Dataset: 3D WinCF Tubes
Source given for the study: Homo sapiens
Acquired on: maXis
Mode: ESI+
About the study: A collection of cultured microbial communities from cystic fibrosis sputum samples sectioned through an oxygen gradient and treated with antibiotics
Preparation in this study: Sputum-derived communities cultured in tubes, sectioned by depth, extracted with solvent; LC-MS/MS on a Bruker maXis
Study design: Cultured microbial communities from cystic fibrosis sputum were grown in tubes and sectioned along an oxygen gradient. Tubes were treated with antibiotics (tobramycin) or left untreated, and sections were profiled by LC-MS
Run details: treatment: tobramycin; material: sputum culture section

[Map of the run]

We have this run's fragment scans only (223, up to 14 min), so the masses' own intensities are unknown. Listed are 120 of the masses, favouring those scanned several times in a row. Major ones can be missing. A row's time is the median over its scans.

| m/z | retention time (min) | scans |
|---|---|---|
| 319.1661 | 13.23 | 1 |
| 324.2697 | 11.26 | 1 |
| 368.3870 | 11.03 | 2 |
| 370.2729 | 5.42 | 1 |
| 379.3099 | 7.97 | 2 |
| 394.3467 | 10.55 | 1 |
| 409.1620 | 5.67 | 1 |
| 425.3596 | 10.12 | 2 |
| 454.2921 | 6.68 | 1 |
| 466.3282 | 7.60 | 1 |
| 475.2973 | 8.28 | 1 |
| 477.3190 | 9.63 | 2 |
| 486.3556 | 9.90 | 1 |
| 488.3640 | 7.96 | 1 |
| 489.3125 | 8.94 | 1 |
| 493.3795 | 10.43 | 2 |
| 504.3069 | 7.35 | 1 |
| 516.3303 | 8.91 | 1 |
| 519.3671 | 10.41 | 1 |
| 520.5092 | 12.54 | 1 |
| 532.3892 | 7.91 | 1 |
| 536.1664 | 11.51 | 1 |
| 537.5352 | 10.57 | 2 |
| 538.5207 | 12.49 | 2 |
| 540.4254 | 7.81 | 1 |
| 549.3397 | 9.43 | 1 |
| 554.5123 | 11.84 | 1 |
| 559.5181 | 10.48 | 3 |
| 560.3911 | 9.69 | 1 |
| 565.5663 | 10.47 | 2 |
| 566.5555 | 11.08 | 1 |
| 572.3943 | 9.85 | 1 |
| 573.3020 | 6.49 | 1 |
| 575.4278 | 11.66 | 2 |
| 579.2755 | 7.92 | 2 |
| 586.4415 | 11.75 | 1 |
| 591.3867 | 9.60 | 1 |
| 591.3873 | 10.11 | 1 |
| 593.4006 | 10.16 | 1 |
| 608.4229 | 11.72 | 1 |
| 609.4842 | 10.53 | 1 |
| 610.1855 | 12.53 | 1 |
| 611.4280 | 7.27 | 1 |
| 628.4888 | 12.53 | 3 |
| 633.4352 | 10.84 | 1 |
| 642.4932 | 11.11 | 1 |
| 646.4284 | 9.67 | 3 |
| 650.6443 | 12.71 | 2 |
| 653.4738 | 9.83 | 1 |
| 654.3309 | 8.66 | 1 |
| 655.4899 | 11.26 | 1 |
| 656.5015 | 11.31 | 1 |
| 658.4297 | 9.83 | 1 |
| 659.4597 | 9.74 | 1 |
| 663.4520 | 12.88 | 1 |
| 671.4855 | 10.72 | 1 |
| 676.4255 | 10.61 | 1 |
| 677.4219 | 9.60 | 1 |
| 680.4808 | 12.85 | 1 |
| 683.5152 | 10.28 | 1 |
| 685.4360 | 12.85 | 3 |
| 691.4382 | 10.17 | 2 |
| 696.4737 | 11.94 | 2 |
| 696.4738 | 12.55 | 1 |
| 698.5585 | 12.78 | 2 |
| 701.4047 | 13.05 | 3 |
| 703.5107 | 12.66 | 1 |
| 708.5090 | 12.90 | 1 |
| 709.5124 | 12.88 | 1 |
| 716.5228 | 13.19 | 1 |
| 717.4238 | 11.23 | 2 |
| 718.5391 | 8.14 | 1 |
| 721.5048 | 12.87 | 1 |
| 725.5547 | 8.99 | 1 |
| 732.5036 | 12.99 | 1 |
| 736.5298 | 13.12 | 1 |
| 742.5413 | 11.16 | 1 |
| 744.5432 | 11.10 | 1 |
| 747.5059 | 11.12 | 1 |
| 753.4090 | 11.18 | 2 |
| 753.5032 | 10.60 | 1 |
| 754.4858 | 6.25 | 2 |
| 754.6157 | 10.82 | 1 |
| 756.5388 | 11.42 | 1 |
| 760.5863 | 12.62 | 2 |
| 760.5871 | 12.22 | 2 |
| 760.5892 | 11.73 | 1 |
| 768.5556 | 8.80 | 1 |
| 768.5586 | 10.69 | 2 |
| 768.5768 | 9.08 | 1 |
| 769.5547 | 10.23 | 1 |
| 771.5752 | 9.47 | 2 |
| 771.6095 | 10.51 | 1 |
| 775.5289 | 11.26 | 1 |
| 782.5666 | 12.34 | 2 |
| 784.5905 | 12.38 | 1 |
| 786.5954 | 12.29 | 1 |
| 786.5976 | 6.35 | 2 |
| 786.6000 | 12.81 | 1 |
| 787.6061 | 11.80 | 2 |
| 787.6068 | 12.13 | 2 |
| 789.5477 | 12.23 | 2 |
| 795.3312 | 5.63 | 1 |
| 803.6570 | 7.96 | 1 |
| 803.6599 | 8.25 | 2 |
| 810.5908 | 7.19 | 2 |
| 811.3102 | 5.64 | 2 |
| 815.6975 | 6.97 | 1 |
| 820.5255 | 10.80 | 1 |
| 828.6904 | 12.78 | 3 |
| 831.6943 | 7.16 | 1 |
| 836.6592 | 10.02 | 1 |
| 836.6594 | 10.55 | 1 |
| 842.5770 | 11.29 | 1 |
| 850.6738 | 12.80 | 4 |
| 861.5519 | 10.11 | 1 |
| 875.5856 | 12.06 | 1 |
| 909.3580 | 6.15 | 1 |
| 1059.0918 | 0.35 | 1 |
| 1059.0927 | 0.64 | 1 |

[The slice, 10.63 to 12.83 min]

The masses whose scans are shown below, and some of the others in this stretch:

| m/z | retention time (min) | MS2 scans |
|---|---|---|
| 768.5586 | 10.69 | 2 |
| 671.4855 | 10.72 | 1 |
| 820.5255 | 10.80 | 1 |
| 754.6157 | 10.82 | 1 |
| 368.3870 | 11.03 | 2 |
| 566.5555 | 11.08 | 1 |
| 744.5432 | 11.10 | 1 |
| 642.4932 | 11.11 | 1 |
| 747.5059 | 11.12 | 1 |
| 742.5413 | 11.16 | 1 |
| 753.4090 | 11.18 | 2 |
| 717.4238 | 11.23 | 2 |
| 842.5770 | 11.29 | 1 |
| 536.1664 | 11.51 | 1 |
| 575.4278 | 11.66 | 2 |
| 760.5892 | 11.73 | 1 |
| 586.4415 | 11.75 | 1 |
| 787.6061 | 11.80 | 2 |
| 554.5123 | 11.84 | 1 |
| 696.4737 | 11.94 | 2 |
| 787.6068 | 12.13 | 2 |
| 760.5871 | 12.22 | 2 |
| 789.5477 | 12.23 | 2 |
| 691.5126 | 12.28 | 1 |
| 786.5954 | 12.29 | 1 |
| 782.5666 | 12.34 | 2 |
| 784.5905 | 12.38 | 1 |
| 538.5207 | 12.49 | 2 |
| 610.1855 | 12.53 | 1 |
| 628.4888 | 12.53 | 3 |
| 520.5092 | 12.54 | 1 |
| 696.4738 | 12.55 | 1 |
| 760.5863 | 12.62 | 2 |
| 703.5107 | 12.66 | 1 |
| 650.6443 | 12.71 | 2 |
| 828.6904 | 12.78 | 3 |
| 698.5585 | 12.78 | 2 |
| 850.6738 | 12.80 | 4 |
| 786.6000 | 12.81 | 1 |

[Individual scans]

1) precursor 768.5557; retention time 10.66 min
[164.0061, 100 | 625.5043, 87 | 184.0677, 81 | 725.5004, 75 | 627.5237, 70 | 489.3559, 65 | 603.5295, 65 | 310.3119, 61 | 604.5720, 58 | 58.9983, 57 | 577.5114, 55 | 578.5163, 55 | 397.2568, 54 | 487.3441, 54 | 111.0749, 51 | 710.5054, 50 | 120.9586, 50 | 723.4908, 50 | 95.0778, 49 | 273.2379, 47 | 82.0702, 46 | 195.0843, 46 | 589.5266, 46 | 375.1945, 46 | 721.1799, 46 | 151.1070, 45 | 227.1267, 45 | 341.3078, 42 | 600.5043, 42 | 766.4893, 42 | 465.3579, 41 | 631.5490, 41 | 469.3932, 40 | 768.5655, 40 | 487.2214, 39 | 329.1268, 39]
Ion formula probably C43H79NO8P+.

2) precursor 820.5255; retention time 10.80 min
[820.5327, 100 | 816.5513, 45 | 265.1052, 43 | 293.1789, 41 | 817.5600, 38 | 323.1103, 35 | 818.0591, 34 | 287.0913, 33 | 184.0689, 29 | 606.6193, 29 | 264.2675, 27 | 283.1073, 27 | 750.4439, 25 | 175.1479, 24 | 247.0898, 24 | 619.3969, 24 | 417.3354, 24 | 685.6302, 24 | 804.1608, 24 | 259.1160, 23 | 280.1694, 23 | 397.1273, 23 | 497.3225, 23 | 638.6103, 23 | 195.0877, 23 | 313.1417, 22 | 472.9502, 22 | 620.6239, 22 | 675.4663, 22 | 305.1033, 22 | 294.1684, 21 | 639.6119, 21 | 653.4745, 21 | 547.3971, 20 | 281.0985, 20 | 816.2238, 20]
Ion formula probably C44H76NaO12+. What was isolated is the M+1 isotope of that ion.

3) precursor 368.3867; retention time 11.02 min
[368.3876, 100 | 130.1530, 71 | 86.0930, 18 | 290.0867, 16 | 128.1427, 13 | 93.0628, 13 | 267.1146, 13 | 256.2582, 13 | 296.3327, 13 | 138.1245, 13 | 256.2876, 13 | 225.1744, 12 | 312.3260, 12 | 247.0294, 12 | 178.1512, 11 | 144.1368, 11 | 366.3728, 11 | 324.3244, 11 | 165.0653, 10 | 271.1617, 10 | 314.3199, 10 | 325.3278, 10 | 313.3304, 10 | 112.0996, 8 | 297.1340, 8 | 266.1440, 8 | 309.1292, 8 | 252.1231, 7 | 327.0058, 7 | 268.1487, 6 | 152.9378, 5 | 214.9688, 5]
Ion formula probably C24H50NO+. This scan alone may not settle the call. Much of the strong signal is not assigned to this ion.

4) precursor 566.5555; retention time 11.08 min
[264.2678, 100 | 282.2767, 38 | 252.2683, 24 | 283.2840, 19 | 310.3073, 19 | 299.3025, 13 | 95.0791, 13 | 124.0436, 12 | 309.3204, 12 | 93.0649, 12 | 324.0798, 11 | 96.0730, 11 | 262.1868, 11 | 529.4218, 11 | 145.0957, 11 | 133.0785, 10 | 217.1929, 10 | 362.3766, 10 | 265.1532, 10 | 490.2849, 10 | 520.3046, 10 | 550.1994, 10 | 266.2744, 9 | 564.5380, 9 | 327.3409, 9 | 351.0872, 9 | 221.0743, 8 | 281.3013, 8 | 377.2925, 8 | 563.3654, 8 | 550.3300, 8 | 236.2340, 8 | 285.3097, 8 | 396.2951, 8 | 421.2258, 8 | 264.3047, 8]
Tentatively the lipid Cer 36:1;O2 (C36H71NO3, [M+H]+). This scan alone may not settle the call.

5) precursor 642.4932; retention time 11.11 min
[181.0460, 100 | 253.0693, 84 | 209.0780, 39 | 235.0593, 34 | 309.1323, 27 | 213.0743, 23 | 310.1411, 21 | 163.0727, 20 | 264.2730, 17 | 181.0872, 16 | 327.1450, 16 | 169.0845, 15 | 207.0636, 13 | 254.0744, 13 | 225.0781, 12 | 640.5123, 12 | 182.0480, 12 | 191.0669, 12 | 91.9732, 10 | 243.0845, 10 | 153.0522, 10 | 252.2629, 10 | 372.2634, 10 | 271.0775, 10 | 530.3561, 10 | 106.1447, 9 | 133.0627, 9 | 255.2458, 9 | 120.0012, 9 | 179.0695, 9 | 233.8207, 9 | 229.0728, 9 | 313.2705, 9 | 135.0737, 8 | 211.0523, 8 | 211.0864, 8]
Ion formula probably C36H68NO8+. This scan alone may not settle the call.

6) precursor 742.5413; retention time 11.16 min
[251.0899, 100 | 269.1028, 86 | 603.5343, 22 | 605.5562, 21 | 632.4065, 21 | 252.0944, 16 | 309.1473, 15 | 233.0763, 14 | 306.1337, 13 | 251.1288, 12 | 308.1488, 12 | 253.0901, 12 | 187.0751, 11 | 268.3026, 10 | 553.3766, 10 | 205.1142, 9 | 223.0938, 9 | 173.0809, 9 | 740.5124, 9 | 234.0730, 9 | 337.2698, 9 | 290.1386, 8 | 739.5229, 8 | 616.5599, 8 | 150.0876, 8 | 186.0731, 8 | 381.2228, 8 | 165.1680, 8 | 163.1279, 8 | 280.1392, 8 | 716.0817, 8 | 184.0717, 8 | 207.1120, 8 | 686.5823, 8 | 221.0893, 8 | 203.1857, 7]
Ion formula probably C41H77NO8P+.

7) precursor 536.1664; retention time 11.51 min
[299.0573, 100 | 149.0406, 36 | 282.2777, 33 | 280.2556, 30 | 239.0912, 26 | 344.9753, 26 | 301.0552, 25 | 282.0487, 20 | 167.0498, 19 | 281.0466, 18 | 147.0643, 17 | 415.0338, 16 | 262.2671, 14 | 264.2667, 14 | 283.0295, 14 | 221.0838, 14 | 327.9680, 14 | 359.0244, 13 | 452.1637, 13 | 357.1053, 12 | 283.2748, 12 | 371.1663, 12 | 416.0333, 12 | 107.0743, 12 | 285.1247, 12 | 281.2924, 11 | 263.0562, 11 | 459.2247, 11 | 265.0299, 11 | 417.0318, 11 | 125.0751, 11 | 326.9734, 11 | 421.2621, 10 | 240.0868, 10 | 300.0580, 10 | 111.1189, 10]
Reads as siloxane background ion. This scan alone may not settle the call.

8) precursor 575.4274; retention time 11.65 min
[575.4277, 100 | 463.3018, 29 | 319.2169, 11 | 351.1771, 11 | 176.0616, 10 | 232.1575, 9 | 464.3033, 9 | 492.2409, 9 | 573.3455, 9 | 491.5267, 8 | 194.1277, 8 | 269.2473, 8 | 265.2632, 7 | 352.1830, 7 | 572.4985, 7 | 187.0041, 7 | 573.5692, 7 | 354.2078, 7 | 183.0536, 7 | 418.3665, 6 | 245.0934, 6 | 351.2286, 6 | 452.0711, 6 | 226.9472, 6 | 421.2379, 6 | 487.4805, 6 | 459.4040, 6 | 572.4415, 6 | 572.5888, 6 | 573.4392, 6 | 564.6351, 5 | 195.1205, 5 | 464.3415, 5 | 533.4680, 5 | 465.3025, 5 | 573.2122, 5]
Ion formula probably C33H60NaO6+. This scan alone may not settle the call.

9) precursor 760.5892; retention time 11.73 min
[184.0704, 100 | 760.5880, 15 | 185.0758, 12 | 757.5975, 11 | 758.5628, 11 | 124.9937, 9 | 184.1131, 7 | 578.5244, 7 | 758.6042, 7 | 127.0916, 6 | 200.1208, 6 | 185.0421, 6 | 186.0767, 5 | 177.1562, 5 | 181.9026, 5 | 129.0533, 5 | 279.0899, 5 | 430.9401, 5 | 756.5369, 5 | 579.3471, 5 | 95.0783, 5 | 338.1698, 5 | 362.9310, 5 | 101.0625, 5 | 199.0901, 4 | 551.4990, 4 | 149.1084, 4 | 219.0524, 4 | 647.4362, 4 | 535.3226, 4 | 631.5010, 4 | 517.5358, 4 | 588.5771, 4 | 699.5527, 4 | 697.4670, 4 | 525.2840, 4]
Ion formula C42H83NO8P+; adduct and structure open. This scan alone may not settle the call.

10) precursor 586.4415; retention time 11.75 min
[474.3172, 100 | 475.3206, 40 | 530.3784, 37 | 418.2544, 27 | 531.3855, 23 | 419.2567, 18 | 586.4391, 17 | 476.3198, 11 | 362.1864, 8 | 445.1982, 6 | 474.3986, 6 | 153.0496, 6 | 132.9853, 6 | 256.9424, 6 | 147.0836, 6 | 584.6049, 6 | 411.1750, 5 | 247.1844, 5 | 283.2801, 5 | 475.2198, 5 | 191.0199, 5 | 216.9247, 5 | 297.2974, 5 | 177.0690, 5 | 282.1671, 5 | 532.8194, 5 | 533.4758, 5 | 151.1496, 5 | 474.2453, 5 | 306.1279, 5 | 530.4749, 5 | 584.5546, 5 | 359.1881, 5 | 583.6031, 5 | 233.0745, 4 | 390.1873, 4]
Neutral losses: C4H8 to 530.3784. Ion formula probably C38H56N3O2+. This scan alone may not settle the call. Much of the strong signal is not assigned to this ion.

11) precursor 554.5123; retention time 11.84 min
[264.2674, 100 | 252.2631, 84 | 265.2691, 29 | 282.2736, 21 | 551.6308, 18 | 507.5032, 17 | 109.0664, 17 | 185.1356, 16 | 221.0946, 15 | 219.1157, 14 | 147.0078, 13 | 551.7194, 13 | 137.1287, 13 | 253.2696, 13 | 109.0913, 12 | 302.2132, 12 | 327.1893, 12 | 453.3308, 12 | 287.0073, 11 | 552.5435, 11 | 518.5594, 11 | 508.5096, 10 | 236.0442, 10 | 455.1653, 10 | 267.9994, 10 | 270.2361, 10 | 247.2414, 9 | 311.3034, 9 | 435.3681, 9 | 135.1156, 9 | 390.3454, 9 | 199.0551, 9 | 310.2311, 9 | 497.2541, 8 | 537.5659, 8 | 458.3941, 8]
Peaks explained: 508.5096 C33H66NO2+, 264.2674 C18H34N+, 247.2414 C18H31+, 135.1156 C10H15+. Probably Cer 34:1;O3, C34H67NO4, as [M+H]+. Much of the strong signal is not assigned to this ion.

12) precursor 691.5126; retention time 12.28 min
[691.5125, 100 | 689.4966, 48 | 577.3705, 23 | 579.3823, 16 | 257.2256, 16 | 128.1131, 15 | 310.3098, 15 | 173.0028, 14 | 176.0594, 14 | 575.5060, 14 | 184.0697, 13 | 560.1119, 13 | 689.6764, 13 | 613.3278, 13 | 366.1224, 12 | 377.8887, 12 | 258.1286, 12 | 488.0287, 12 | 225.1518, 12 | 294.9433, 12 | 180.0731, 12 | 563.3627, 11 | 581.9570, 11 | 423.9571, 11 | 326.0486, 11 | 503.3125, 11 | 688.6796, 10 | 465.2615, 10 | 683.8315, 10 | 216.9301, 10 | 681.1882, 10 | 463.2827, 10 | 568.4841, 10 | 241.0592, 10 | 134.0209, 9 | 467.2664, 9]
Ion formula probably C39H72NaO8+. Another ion of the same compound would help confirm this.

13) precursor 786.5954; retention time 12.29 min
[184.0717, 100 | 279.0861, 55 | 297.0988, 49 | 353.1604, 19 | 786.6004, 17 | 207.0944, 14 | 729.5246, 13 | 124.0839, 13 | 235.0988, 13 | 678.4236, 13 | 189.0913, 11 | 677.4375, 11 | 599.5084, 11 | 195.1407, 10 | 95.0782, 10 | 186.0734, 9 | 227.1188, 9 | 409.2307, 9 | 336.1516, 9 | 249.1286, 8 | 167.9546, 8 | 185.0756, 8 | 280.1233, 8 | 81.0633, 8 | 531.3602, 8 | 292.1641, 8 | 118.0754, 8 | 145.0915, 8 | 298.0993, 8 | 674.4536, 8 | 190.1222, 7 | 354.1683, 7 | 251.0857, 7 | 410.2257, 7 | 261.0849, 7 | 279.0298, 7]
Ion formula probably C44H85NO8P+.

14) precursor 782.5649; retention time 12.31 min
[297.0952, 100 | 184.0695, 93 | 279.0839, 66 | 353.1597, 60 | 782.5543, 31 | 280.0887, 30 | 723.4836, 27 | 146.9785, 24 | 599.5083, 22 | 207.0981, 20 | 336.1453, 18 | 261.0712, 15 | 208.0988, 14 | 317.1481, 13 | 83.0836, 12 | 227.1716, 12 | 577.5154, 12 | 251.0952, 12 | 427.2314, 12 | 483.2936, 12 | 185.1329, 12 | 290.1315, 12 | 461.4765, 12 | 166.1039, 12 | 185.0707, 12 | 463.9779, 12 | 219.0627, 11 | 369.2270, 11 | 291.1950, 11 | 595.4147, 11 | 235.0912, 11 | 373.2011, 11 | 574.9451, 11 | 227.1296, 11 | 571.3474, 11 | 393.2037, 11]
Assigned ions: 577.5154 C37H69O4+, 317.1481 C15H26O5P+. Ion formula probably C44H81NO8P+.

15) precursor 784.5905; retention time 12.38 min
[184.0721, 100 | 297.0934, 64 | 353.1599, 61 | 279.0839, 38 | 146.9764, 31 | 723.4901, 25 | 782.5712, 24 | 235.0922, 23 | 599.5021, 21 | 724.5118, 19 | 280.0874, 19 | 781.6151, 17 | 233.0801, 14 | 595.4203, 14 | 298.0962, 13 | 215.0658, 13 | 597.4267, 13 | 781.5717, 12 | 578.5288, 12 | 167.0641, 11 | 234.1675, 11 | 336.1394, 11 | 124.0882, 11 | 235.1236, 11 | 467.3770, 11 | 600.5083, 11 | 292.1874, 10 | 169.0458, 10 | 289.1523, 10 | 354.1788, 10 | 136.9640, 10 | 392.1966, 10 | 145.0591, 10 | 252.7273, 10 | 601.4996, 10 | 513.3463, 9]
Ion formula probably C44H83NO8P+. This scan alone may not settle the call.

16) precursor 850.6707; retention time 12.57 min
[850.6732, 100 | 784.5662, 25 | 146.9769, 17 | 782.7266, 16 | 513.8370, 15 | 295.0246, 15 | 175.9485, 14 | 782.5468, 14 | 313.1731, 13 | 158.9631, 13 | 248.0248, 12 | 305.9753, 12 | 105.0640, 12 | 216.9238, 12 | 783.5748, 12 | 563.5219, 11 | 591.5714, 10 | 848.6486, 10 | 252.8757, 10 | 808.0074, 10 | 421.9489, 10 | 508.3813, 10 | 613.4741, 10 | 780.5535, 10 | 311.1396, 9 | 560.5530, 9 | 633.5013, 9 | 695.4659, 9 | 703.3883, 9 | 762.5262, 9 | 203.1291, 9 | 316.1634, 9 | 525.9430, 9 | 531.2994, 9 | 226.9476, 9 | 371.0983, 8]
Ion formula probably C48H93NNaO9+. Another ion of the same compound would help confirm this.

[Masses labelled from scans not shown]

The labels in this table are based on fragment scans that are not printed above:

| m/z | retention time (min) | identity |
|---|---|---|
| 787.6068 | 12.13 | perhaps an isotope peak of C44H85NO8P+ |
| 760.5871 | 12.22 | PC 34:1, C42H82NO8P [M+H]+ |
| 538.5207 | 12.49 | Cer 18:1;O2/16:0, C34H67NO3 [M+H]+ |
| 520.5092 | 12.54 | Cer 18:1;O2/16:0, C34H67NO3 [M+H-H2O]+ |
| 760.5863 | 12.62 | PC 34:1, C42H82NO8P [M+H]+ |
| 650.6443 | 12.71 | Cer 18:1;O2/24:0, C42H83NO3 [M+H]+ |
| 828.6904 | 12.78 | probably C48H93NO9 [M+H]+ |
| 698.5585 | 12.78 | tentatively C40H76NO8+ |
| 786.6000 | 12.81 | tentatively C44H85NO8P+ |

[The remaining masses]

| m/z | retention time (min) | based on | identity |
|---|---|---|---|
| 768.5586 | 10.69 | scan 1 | tentatively C43H79NO8P+ |
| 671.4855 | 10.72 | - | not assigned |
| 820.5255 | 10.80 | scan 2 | perhaps an isotope peak of C44H76NaO12+ |
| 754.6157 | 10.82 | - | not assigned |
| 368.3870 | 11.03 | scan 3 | tentatively C24H50NO+ (the spectrum may be mixed) |
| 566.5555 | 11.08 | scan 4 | tentatively Cer 36:1;O2, C36H71NO3 [M+H]+ |
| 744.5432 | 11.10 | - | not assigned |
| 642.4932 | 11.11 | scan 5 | tentatively C36H68NO8+ |
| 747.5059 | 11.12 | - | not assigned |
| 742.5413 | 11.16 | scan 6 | tentatively C41H77NO8P+ |
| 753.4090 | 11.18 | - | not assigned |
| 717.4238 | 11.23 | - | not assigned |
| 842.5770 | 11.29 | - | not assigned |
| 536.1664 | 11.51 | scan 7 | probably a siloxane background ion |
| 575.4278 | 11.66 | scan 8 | tentatively C33H60NaO6+ |
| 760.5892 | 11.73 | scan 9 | probably C42H83NO8P+ |
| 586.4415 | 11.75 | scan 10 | tentatively C38H56N3O2+ (the spectrum may be mixed) |
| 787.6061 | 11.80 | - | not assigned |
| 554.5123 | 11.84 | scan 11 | likely Cer 34:1;O3, C34H67NO4 [M+H]+ (the spectrum may be mixed) |
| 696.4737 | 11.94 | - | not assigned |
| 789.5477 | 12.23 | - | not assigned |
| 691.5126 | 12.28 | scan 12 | tentatively C39H72NaO8+ |
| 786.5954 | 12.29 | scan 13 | tentatively C44H85NO8P+ |
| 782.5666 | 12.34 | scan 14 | tentatively C44H81NO8P+ |
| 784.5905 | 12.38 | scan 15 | tentatively C44H83NO8P+ |
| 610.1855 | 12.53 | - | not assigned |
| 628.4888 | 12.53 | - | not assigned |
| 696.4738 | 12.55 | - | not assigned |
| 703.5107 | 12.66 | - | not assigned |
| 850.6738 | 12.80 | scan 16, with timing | probably [M+Na]+ of the molecule that gives 828.6904 (C48H93NO9) |

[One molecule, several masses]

- At 12.78 min, 2 masses probably come from one molecule, C48H93NO9: 828.6904 [M+H]+ and 850.6738 [M+Na]+.